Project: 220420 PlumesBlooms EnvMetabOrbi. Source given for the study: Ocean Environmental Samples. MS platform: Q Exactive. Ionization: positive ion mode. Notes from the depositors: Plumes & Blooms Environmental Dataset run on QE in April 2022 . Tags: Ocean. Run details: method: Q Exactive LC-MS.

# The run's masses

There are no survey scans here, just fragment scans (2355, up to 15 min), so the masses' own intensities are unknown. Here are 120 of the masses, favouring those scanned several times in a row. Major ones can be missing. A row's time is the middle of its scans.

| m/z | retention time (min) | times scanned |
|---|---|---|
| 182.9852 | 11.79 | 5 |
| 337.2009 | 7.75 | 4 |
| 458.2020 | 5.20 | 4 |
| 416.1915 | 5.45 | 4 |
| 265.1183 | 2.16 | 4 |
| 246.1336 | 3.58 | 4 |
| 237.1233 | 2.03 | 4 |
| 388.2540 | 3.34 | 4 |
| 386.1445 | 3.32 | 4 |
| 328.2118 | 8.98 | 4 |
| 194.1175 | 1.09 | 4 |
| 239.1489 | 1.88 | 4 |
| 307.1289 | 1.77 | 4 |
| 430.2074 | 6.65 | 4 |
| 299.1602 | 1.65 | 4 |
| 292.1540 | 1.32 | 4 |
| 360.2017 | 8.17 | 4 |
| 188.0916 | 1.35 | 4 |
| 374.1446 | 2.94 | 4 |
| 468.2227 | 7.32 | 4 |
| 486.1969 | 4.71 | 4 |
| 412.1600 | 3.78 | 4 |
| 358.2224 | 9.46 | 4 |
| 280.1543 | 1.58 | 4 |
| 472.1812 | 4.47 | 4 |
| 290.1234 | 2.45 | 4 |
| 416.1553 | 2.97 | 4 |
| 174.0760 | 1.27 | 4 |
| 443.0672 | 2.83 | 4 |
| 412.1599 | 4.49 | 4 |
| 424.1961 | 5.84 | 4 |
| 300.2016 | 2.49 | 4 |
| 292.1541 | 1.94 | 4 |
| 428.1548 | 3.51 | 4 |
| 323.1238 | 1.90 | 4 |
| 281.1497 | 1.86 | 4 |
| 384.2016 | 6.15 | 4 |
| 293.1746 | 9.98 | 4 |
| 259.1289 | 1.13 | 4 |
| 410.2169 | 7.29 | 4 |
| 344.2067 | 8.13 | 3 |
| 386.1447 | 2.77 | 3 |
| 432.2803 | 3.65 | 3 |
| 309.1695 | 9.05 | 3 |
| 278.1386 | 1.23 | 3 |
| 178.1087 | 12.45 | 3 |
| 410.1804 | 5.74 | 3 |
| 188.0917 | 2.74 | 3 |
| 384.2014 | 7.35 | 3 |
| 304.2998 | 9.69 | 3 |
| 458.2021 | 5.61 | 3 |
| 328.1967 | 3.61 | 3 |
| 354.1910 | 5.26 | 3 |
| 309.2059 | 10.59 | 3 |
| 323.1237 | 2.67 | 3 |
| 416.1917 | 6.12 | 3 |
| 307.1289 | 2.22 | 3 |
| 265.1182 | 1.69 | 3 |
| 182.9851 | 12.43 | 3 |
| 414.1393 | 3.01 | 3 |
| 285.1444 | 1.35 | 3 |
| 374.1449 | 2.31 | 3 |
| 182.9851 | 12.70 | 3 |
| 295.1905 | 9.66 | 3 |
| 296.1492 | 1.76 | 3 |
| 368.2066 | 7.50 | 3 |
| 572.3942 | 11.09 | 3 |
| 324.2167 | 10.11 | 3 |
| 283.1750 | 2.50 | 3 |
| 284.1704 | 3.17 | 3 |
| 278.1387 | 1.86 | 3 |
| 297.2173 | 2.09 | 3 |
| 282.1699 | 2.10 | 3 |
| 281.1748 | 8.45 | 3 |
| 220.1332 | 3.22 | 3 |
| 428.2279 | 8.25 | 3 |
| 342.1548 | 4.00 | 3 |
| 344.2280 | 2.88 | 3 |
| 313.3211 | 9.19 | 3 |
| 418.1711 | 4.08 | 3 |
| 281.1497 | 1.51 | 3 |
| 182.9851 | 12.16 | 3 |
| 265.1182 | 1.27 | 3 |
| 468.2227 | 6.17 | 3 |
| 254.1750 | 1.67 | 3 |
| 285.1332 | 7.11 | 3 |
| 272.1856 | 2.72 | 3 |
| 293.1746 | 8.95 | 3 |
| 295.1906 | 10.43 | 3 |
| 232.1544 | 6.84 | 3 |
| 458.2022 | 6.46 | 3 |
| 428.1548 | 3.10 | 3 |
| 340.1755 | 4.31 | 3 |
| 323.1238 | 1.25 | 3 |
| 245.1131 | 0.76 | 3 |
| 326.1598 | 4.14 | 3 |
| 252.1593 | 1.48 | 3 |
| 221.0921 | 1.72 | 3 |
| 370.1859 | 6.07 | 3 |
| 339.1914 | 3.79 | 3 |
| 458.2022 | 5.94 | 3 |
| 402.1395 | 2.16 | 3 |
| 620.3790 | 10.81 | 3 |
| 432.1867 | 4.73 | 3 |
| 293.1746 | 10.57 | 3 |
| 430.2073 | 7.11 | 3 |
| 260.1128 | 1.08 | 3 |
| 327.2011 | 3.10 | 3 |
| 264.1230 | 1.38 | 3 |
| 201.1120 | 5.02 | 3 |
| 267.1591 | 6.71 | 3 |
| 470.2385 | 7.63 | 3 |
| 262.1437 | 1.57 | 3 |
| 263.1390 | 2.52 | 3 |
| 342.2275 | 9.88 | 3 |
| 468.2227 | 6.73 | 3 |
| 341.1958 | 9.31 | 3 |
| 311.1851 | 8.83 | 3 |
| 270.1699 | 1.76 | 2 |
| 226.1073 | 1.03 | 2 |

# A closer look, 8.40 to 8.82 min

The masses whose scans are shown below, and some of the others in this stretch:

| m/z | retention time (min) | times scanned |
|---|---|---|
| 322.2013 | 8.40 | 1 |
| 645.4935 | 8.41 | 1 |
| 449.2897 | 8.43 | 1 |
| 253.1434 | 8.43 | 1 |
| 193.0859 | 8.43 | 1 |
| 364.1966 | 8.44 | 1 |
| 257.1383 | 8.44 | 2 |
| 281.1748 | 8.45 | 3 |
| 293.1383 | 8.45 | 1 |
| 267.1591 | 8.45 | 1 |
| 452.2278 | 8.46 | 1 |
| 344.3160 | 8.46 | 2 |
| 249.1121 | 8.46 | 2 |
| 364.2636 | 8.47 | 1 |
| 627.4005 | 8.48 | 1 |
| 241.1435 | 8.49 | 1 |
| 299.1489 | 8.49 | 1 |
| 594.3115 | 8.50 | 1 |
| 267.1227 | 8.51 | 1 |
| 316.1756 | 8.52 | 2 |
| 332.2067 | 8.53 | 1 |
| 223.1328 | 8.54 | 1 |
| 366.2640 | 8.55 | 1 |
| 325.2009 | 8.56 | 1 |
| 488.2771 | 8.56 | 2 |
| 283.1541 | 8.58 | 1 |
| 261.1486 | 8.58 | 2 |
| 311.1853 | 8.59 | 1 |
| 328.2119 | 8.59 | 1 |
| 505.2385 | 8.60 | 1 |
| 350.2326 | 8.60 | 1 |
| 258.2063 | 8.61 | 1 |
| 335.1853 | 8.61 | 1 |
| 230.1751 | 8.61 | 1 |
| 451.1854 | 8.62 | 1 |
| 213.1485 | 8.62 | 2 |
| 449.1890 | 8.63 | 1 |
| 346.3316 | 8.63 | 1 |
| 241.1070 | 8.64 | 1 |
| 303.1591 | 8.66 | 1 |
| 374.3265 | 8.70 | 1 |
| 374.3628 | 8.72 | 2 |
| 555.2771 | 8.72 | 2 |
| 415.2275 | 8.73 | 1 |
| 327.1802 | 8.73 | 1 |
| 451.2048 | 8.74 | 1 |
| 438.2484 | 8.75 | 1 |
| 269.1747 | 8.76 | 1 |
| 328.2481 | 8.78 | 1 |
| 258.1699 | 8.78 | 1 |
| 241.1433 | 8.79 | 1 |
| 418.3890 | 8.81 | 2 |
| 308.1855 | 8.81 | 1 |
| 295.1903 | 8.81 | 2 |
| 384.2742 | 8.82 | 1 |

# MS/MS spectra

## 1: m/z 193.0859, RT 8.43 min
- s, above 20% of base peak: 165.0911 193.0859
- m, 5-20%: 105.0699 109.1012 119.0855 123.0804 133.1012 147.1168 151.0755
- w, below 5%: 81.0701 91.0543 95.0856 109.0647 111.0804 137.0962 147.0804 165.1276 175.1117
The ion is C11H13O3+.
Assigned peaks: 105.0699 = C8H9+ (loss of C3H4O3) | 109.0647 = C7H9O+ (loss of C4H4O2) | 109.1012 = C8H13+ (loss of C3O3) | 119.0855 = C9H11+ (loss of C2H2O3) | 123.0804 = C8H11O+ (loss of C3H2O2) | 137.0962 = C9H13O+ (loss of C2O2) | 151.0755 = C9H11O2+ (loss of C2H2O) | 165.0911 = C10H13O2+ (loss of CO) | 193.0859 = precursor

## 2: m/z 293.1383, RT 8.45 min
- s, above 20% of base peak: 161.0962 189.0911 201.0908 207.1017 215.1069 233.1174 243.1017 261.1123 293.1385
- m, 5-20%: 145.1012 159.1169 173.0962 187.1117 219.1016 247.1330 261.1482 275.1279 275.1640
The ion is C16H21O5+.
Assigned peaks: 145.1012 = C11H13+ | 159.1169 = C12H15+ | 161.0962 = C11H13O+ | 173.0962 = C12H13O+ | 187.1117 = C13H15O+ | 189.0911 = C12H13O2+ | 201.0908 = C13H13O2+ (loss of C3H8O3) | 207.1017 = C12H15O3+ (loss of C4H6O2) | 215.1069 = C14H15O2+ (loss of C2H6O3) | 219.1016 = C13H15O3+ (loss of C3H6O2) | 233.1174 = C14H17O3+ (loss of C2H4O2) | 243.1017 = C15H15O3+ | 247.1330 = C15H19O3+ (loss of CH2O2) | 261.1123 = C15H17O4+ (loss of CH4O) | 275.1279 = C16H19O4+ (loss of H2O) | 293.1385 = precursor

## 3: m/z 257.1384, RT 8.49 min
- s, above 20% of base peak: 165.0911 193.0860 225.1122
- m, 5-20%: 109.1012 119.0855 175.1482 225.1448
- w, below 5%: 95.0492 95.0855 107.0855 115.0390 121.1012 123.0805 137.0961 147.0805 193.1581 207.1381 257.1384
Likely formula C13H20O5 ([M+H]+, ion C13H21O5+).
Assigned peaks: 95.0492 = C6H7O+ | 95.0855 = C7H11+ | 109.1012 = C8H13+ | 119.0855 = C9H11+ | 121.1012 = C9H13+ | 137.0961 = C9H13O+ | 165.0911 = C10H13O2+ (loss of C3H8O3) | 193.0860 = C11H13O3+ | 225.1122 = C12H17O4+ (loss of CH4O) | 257.1384 = precursor

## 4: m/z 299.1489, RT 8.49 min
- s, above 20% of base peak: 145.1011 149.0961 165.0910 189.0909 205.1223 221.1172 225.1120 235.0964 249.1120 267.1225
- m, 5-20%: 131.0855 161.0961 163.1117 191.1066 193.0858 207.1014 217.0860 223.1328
The ion is C15H23O6+.
Assigned peaks: 131.0855 = C10H11+ | 145.1011 = C11H13+ | 149.0961 = C10H13O+ | 161.0961 = C11H13O+ | 163.1117 = C11H15O+ | 165.0910 = C10H13O2+ | 189.0909 = C12H13O2+ | 191.1066 = C12H15O2+ | 193.0858 = C11H13O3+ | 205.1223 = C13H17O2+ (loss of C2H6O4) | 207.1014 = C12H15O3+ (loss of C3H8O3) | 217.0860 = C13H13O3+ | 221.1172 = C13H17O3+ (loss of C2H6O3) | 223.1328 = C13H19O3+ (loss of C2H4O3) | 225.1120 = C12H17O4+ (loss of C3H6O2) | 235.0964 = C13H15O4+ | 249.1120 = C14H17O4+ | 267.1225 = C14H19O5+ (loss of CH4O)

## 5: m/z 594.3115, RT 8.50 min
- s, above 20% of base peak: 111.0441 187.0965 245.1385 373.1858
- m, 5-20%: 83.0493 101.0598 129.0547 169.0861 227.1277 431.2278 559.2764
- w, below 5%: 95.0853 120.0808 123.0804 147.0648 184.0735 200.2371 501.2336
Likely formula C27H44O13 ([M+NH4]+, ion C27H48NO13+). Likely class: Carboxylic acids and derivatives.
Assigned peaks: 83.0493 = C5H7O+ | 101.0598 = C5H9O2+ | 111.0441 = C6H7O2+ | 129.0547 = C6H9O3+ | 169.0861 = C9H13O3+ | 187.0965 = C9H15O4+ | 200.2371 = C13H30N+ | 227.1277 = C12H19O4+ | 245.1385 = C12H21O5+ | 373.1858 = C18H29O8+ | 431.2278 = C21H35O9+ | 559.2764 = C27H43O12+ (loss of H2O + NH3)

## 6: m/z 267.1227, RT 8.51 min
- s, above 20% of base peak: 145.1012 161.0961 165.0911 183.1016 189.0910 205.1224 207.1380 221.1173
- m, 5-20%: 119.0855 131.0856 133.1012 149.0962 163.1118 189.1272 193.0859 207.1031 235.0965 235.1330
The ion is C14H19O5+.
Assigned peaks: 119.0855 = C9H11+ | 131.0856 = C10H11+ | 133.1012 = C10H13+ | 145.1012 = C11H13+ | 149.0962 = C10H13O+ | 161.0961 = C11H13O+ | 163.1118 = C11H15O+ | 165.0911 = C10H13O2+ | 183.1016 = C10H15O3+ (loss of C4H4O2) | 189.0910 = C12H13O2+ (loss of C2H6O3) | 189.1272 = C13H17O+ (loss of CH2O4) | 193.0859 = C11H13O3+ (loss of C3H6O2) | 205.1224 = C13H17O2+ (loss of CH2O3) | 221.1173 = C13H17O3+ (loss of CH2O2) | 235.0965 = C13H15O4+ (loss of CH4O)

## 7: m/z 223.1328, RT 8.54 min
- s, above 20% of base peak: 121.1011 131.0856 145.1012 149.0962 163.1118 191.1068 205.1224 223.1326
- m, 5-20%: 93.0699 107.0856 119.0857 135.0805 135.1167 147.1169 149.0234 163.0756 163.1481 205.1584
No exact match. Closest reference: Methyl jasmonate, CCC=CCC1C(=O)CCC1CC(=O)OC ([M+H]+ 225.1485), shifted by -2.0157 (-H2). Formula C13H18O3, [M+H]+. The link is tentative.
Assigned peaks: 93.0699 = C7H9+ | 107.0856 = C8H11+ | 119.0857 = C9H11+ | 121.1011 = C9H13+ | 131.0856 = C10H11+ (loss of C3H8O3) | 145.1012 = C11H13+ (loss of C2H6O3) | 147.1169 = C11H15+ (loss of C2H4O3) | 149.0962 = C10H13O+ (loss of C3H6O2) | 163.0756 = C10H11O2+ (loss of C3H8O) | 163.1118 = C11H15O+ (loss of C2H4O2) | 191.1068 = C12H15O2+ (loss of CH4O) | 205.1224 = C13H17O2+ (loss of H2O) | 223.1326 = precursor

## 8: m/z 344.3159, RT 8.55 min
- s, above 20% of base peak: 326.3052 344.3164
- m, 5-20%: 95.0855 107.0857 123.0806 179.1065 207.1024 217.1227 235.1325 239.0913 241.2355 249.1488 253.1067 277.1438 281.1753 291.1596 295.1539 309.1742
The ion is C20H42NO3+.

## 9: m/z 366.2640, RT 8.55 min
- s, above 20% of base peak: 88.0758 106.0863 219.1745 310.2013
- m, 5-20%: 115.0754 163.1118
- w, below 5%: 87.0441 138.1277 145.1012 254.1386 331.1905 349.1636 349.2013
Likely formula C21H35NO4 ([M+H]+, ion C21H36NO4+).
Assigned peaks: 88.0758 = C4H10NO+ | 106.0863 = C4H12NO2+ | 115.0754 = C6H11O2+ | 138.1277 = C9H16N+ | 163.1118 = C11H15O+ | 219.1745 = C15H23O+ | 254.1386 = C13H20NO4+ | 310.2013 = C17H28NO4+ (loss of C4H8)
Possible structures for C21H35NO4 [M+H]+ (probability): 0.46 CC(C)(C)c1cc(CCC(=O)N(CCO)CCO)cc(C(C)(C)C)c1O | 0.54 none of these

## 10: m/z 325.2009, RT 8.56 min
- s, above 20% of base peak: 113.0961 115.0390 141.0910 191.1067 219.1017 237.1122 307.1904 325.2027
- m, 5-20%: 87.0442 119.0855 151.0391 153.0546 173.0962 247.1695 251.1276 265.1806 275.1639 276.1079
The ion is C18H29O5+.
Assigned peaks: 87.0442 = C4H7O2+ | 113.0961 = C7H13O+ | 115.0390 = C5H7O3+ | 119.0855 = C9H11+ | 141.0910 = C8H13O2+ | 151.0391 = C8H7O3+ | 153.0546 = C8H9O3+ | 173.0962 = C12H13O+ | 191.1067 = C12H15O2+ | 237.1122 = C13H17O4+ (loss of C5H12O) | 247.1695 = C16H23O2+ (loss of C2H6O3) | 251.1276 = C14H19O4+ (loss of C4H10O) | 265.1806 = C16H25O3+ (loss of C2H4O2) | 275.1639 = C17H23O3+ | 307.1904 = C18H27O4+ (loss of H2O) | 325.2027 = precursor

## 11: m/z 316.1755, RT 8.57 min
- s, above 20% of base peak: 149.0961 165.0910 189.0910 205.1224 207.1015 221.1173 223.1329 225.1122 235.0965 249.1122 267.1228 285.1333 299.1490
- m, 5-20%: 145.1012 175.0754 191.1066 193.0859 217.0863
Likely formula C15H22O6 ([M+NH4]+, ion C15H26NO6+).
Assigned peaks: 145.1012 = C11H13+ | 149.0961 = C10H13O+ | 165.0910 = C10H13O2+ | 189.0910 = C12H13O2+ | 191.1066 = C12H15O2+ | 205.1224 = C13H17O2+ | 207.1015 = C12H15O3+ | 217.0863 = C13H13O3+ | 221.1173 = C13H17O3+ | 223.1329 = C13H19O3+ (loss of C2H7NO3) | 225.1122 = C12H17O4+ (loss of C3H9NO2) | 235.0965 = C13H15O4+ | 249.1122 = C14H17O4+ | 267.1228 = C14H19O5+ | 285.1333 = C14H21O6+ (loss of CH5N) | 299.1490 = C15H23O6+ (loss of NH3)

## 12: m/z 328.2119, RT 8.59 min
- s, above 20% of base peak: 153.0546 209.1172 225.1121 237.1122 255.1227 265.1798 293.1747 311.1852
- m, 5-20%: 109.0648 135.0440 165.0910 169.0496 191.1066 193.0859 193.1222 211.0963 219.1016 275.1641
Likely formula C17H26O5 ([M+NH4]+, ion C17H30NO5+).
Assigned peaks: 109.0648 = C7H9O+ | 135.0440 = C8H7O2+ | 153.0546 = C8H9O3+ | 165.0910 = C10H13O2+ | 169.0496 = C8H9O4+ | 193.1222 = C12H17O2+ | 209.1172 = C12H17O3+ | 211.0963 = C11H15O4+ | 225.1121 = C12H17O4+ | 255.1227 = C13H19O5+ (loss of C4H11N) | 265.1798 = C16H25O3+ (loss of CH5NO2) | 275.1641 = C17H23O3+ (loss of 2 H2O + NH3) | 293.1747 = C17H25O4+ (loss of H2O + NH3) | 311.1852 = C17H27O5+ (loss of NH3)

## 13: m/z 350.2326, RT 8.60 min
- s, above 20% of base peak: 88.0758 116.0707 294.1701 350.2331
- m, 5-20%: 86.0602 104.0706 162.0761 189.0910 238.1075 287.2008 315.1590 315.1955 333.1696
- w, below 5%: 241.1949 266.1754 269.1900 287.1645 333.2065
The ion is C20H32NO4+.
Assigned peaks: 86.0602 = C4H8NO+ | 88.0758 = C4H10NO+ | 104.0706 = C4H10NO2+ | 116.0707 = C5H10NO2+ | 162.0761 = C6H12NO4+ | 189.0910 = C12H13O2+ | 238.1075 = C12H16NO4+ | 241.1949 = C18H25+ | 266.1754 = C15H24NO3+ (loss of C5H8O) | 269.1900 = C19H25O+ | 287.1645 = C18H23O3+ | 287.2008 = C19H27O2+ (loss of CH5NO2) | 294.1701 = C16H24NO4+ (loss of C4H8) | 315.1955 = C20H27O3+ (loss of H2O + NH3) | 333.2065 = C20H29O4+ (loss of NH3) | 350.2331 = precursor

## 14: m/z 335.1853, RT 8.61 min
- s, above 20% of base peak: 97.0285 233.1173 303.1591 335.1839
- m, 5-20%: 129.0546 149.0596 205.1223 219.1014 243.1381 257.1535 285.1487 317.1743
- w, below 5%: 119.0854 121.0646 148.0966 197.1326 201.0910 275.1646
The ion is C19H27O5+.
Assigned peaks: 97.0285 = C5H5O2+ | 119.0854 = C9H11+ | 121.0646 = C8H9O+ | 129.0546 = C6H9O3+ | 149.0596 = C9H9O2+ | 197.1326 = C15H17+ | 201.0910 = C13H13O2+ | 205.1223 = C13H17O2+ | 219.1014 = C13H15O3+ | 233.1173 = C14H17O3+ | 243.1381 = C16H19O2+ (loss of C3H8O3) | 257.1535 = C17H21O2+ (loss of C2H6O3) | 275.1646 = C17H23O3+ (loss of C2H4O2) | 285.1487 = C18H21O3+ | 303.1591 = C18H23O4+ (loss of CH4O) | 317.1743 = C19H25O4+ (loss of H2O) | 335.1839 = precursor

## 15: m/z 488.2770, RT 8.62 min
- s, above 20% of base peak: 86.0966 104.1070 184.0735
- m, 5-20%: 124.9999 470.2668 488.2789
[M+H]+ of LPC 16:4, C24H42NO7P (rule-based lipid annotation).
Assigned peaks: 86.0966 = C5H12N+ | 104.1070 = C5H14NO+ | 124.9999 = C2H6O4P+ | 184.0735 = C5H15NO4P+ | 470.2668 = C24H41NO6P+ (loss of H2O) | 488.2789 = precursor

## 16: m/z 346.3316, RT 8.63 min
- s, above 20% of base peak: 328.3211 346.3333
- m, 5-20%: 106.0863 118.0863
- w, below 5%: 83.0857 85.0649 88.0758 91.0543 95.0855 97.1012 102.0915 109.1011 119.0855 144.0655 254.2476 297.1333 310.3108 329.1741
Likely formula C20H43NO3 ([M+H]+, ion C20H44NO3+).
Assigned peaks: 83.0857 = C6H11+ | 85.0649 = C5H9O+ | 88.0758 = C4H10NO+ | 91.0543 = C7H7+ | 97.1012 = C7H13+ | 106.0863 = C4H12NO2+ | 118.0863 = C5H12NO2+ | 119.0855 = C9H11+ | 310.3108 = C20H40NO+ (loss of 2 H2O) | 328.3211 = C20H42NO2+ (loss of H2O) | 346.3333 = precursor

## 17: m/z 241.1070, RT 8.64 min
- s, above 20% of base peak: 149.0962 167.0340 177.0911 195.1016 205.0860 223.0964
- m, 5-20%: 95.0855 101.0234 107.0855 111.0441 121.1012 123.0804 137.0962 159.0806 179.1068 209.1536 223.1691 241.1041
Likely formula C12H16O5 ([M+H]+, ion C12H17O5+).
Assigned peaks: 95.0855 = C7H11+ | 101.0234 = C4H5O3+ | 107.0855 = C8H11+ | 111.0441 = C6H7O2+ | 121.1012 = C9H13+ | 123.0804 = C8H11O+ | 137.0962 = C9H13O+ | 149.0962 = C10H13O+ (loss of C2H4O4) | 159.0806 = C11H11O+ | 167.0340 = C8H7O4+ (loss of C4H10O) | 177.0911 = C11H13O2+ (loss of CH2O2 + H2O) | 179.1068 = C11H15O2+ (loss of CH2O3) | 195.1016 = C11H15O3+ (loss of CH2O2) | 205.0860 = C12H13O3+ (loss of 2 H2O) | 223.0964 = C12H15O4+ (loss of H2O)

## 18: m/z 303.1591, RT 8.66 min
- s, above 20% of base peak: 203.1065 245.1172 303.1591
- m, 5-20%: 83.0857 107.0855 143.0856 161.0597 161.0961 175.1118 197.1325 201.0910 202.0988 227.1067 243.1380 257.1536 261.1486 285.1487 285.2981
The ion is C18H23O4+.
Assigned peaks: 83.0857 = C6H11+ | 107.0855 = C8H11+ | 143.0856 = C11H11+ | 161.0597 = C10H9O2+ | 161.0961 = C11H13O+ | 175.1118 = C12H15O+ | 197.1325 = C15H17+ | 201.0910 = C13H13O2+ | 202.0988 = C13H14O2+• | 203.1065 = C13H15O2+ | 227.1067 = C15H15O2+ (loss of C3H8O2) | 243.1380 = C16H19O2+ (loss of C2H4O2) | 245.1172 = C15H17O3+ (loss of C3H6O) | 257.1536 = C17H21O2+ (loss of CH2O2) | 261.1486 = C16H21O3+ (loss of C2H2O) | 285.1487 = C18H21O3+ (loss of H2O) | 303.1591 = precursor

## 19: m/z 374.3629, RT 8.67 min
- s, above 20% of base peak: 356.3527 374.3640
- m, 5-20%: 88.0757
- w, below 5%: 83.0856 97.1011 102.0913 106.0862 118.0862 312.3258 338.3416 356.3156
Tentatively 1-[bis(2-hydroxyethyl)amino]octadecan-2-ol, CCCCCCCCCCCCCCCCC(O)CN(CCO)CCO or a related isomer (C22H47NO3, [M+H]+).
Assigned peaks: 88.0757 = C4H10NO+ | 102.0913 = C5H12NO+ | 106.0862 = C4H12NO2+ | 312.3258 = C20H42NO+ (loss of C2H6O2) | 338.3416 = C22H44NO+ (loss of 2 H2O) | 356.3527 = C22H46NO2+ (loss of H2O) | 374.3640 = precursor

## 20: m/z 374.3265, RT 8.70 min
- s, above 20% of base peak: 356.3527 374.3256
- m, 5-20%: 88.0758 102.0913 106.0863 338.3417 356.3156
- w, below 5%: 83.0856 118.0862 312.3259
Best ion formula, uncertain: C21H44NO4+. This spectrum alone may not be enough to confirm it.

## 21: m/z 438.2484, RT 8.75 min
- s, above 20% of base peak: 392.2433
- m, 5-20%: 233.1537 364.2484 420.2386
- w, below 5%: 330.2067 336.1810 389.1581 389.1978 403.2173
Likely formula C23H35NO7 ([M+H]+, ion C23H36NO7+).
Assigned peaks: 233.1537 = C15H21O2+ | 364.2484 = C21H34NO4+ (loss of C2H2O3) | 392.2433 = C22H34NO5+ (loss of CH2O2) | 420.2386 = C23H34NO6+ (loss of H2O)

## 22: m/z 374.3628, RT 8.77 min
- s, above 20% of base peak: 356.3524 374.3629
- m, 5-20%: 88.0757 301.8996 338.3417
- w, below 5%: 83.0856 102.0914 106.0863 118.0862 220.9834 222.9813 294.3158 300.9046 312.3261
Tentatively 1-[bis(2-hydroxyethyl)amino]octadecan-2-ol, CCCCCCCCCCCCCCCCC(O)CN(CCO)CCO or a related isomer (C22H47NO3, [M+H]+).
Assigned peaks: 88.0757 = C4H10NO+ | 106.0863 = C4H12NO2+ | 118.0862 = C5H12NO2+ | 312.3261 = C20H42NO+ (loss of C2H6O2) | 338.3417 = C22H44NO+ (loss of 2 H2O) | 356.3524 = C22H46NO2+ (loss of H2O) | 374.3629 = precursor

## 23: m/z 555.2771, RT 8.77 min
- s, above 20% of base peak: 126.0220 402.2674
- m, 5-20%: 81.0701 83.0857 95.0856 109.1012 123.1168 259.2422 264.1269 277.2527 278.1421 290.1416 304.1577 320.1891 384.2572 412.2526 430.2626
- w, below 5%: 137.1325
Likely formula C24H46N2O8S2 ([M+H]+, ion C24H47N2O8S2+).
Assigned peaks: 81.0701 = C6H9+ | 83.0857 = C6H11+ | 95.0856 = C7H11+ | 109.1012 = C8H13+ | 123.1168 = C9H15+ | 126.0220 = C2H8NO3S+ | 137.1325 = C10H17+ | 259.2422 = C19H31+ | 264.1269 = C11H22NO4S+ | 277.2527 = C19H33O+ | 278.1421 = C12H24NO4S+ | 290.1416 = C13H24NO4S+ | 304.1577 = C14H26NO4S+ | 320.1891 = C15H30NO4S+ | 384.2572 = C21H38NO3S+ | 402.2674 = C21H40NO4S+ | 412.2526 = C22H38NO4S+ | 430.2626 = C22H40NO5S+

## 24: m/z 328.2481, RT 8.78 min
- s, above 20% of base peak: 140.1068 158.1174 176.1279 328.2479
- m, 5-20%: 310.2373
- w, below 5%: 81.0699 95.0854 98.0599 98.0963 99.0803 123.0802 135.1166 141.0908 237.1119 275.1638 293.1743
C18H33NO4, [M+H]+: CC(C)CC1NC(=O)CCCCCCCC(C)OC(=O)CC1O or an isomer (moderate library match).
Assigned peaks: 123.0802 = C8H11O+ | 135.1166 = C10H15+ | 140.1068 = C8H14NO+ | 158.1174 = C8H16NO2+ | 176.1279 = C8H18NO3+ | 310.2373 = C18H32NO3+ (loss of H2O) | 328.2479 = precursor

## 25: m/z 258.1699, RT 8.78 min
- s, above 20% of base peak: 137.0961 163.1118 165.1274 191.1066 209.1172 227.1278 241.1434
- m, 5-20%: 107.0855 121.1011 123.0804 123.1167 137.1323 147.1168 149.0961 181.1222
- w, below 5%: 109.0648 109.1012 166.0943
The ion is C13H24NO4+.
Assigned peaks: 107.0855 = C8H11+ | 121.1011 = C9H13+ | 123.0804 = C8H11O+ | 123.1167 = C9H15+ | 137.0961 = C9H13O+ | 137.1323 = C10H17+ | 147.1168 = C11H15+ | 149.0961 = C10H13O+ | 163.1118 = C11H15O+ | 165.1274 = C11H17O+ (loss of C2H7NO3) | 181.1222 = C11H17O2+ (loss of C2H7NO2) | 191.1066 = C12H15O2+ | 209.1172 = C12H17O3+ | 227.1278 = C12H19O4+ (loss of CH5N) | 241.1434 = C13H21O4+ (loss of NH3)

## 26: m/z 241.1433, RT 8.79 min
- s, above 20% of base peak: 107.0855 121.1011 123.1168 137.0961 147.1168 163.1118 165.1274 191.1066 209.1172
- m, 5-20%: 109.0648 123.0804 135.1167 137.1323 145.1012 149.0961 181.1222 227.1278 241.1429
Likely formula C13H20O4 ([M+H]+, ion C13H21O4+).
Assigned peaks: 107.0855 = C8H11+ | 109.0648 = C7H9O+ | 121.1011 = C9H13+ | 123.0804 = C8H11O+ | 123.1168 = C9H15+ | 135.1167 = C10H15+ | 137.0961 = C9H13O+ | 137.1323 = C10H17+ | 145.1012 = C11H13+ | 147.1168 = C11H15+ (loss of C2H6O4) | 149.0961 = C10H13O+ (loss of C3H8O3) | 163.1118 = C11H15O+ (loss of C2H6O3) | 165.1274 = C11H17O+ (loss of C2H4O3) | 181.1222 = C11H17O2+ (loss of C2H4O2) | 191.1066 = C12H15O2+ | 209.1172 = C12H17O3+ (loss of CH4O) | 227.1278 = C12H19O4+ (loss of CH2) | 241.1429 = precursor

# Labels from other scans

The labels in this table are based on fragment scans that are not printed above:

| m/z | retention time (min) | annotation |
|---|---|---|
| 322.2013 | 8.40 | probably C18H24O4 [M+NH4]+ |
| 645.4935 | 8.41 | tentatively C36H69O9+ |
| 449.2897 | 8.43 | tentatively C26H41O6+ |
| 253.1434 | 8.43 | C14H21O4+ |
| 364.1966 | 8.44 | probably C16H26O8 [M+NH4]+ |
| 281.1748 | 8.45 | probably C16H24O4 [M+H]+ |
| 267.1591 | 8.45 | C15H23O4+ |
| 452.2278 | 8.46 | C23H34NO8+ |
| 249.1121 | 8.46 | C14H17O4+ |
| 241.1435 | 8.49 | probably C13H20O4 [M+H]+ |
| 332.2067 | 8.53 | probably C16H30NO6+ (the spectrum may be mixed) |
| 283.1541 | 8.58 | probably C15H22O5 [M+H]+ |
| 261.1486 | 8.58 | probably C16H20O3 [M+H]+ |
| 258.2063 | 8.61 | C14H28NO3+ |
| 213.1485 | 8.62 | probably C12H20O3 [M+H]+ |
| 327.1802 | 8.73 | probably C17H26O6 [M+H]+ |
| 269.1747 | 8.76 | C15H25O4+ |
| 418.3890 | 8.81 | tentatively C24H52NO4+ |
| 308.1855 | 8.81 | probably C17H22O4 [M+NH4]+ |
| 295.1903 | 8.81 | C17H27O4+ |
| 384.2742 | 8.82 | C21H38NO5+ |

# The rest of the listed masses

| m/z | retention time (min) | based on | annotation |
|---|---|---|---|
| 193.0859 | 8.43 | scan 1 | C11H13O3+ |
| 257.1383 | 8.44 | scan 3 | probably C13H20O5 [M+H]+ |
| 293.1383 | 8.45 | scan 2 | C16H21O5+ |
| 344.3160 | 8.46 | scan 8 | probably C20H42NO3+ |
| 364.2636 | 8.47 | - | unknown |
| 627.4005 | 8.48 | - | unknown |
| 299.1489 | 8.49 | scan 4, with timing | probably [M+H]+ of the molecule that gives 316.1756 (C15H22O6) |
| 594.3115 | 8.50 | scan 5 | probably C27H44O13 [M+NH4]+ |
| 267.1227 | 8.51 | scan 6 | C14H19O5+ |
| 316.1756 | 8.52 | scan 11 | probably C15H22O6 [M+NH4]+ |
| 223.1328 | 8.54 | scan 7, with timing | probably [M+H-H2O]+ of the molecule that gives 241.1435 (C13H20O4) |
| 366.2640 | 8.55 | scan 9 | probably C21H35NO4 [M+H]+ |
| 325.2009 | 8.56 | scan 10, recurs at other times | C18H29O5+ (perhaps background, or a peak's tail) |
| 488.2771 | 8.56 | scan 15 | LPC 16:4, C24H42NO7P [M+H]+ |
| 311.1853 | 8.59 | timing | probably [M+H]+ of the molecule that gives 328.2119 (C17H26O5) |
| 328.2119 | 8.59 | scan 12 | probably C17H26O5 [M+NH4]+ |
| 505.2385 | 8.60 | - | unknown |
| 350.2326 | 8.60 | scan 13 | C20H32NO4+ |
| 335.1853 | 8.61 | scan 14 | C19H27O5+ |
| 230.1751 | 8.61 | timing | probably [M+NH4]+ of the molecule that gives 213.1485 (C12H20O3) |
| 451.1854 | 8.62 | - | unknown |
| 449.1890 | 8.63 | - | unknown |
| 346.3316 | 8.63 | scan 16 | probably C20H43NO3 [M+H]+ |
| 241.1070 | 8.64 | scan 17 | probably C12H16O5 [M+H]+ |
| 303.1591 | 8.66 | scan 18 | C18H23O4+ |
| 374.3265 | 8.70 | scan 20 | tentatively C21H44NO4+ |
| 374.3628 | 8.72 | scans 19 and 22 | tentatively 1-[bis(2-hydroxyethyl)amino]octadecan-2-ol or an isomer, C22H47NO3 [M+H]+, usually a lab contaminant |
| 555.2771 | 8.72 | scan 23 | probably C24H46N2O8S2 [M+H]+ |
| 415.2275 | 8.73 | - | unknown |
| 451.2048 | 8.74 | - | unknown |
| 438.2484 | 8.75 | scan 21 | probably C23H35NO7 [M+H]+ |
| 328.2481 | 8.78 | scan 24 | tentatively CC(C)CC1NC(=O)CCCCCCCC(C)OC(=O)CC1O or an isomer, C18H33NO4 [M+H]+ |
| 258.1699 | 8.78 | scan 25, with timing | probably [M+NH4]+ of the molecule that gives 241.1433 (C13H20O4) |
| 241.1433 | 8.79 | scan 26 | probably C13H20O4 [M+H]+ |

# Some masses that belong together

- At 8.49 min, 2 masses probably come from one molecule, C13H20O4: 241.1435 [M+H]+ and 223.1328 [M+H-H2O]+.
- At 8.52 min, 2 masses probably come from one molecule, C15H22O6: 316.1756 [M+NH4]+ and 299.1489 [M+H]+.
- At 8.59 min, 2 masses probably come from one molecule, C17H26O5: 328.2119 [M+NH4]+ and 311.1853 [M+H]+.
- At 8.62 min, 2 masses probably come from one molecule, C12H20O3: 213.1485 [M+H]+ and 230.1751 [M+NH4]+.
- At 8.79 min, 2 masses probably come from one molecule, C13H20O4: 241.1433 [M+H]+ and 258.1699 [M+NH4]+.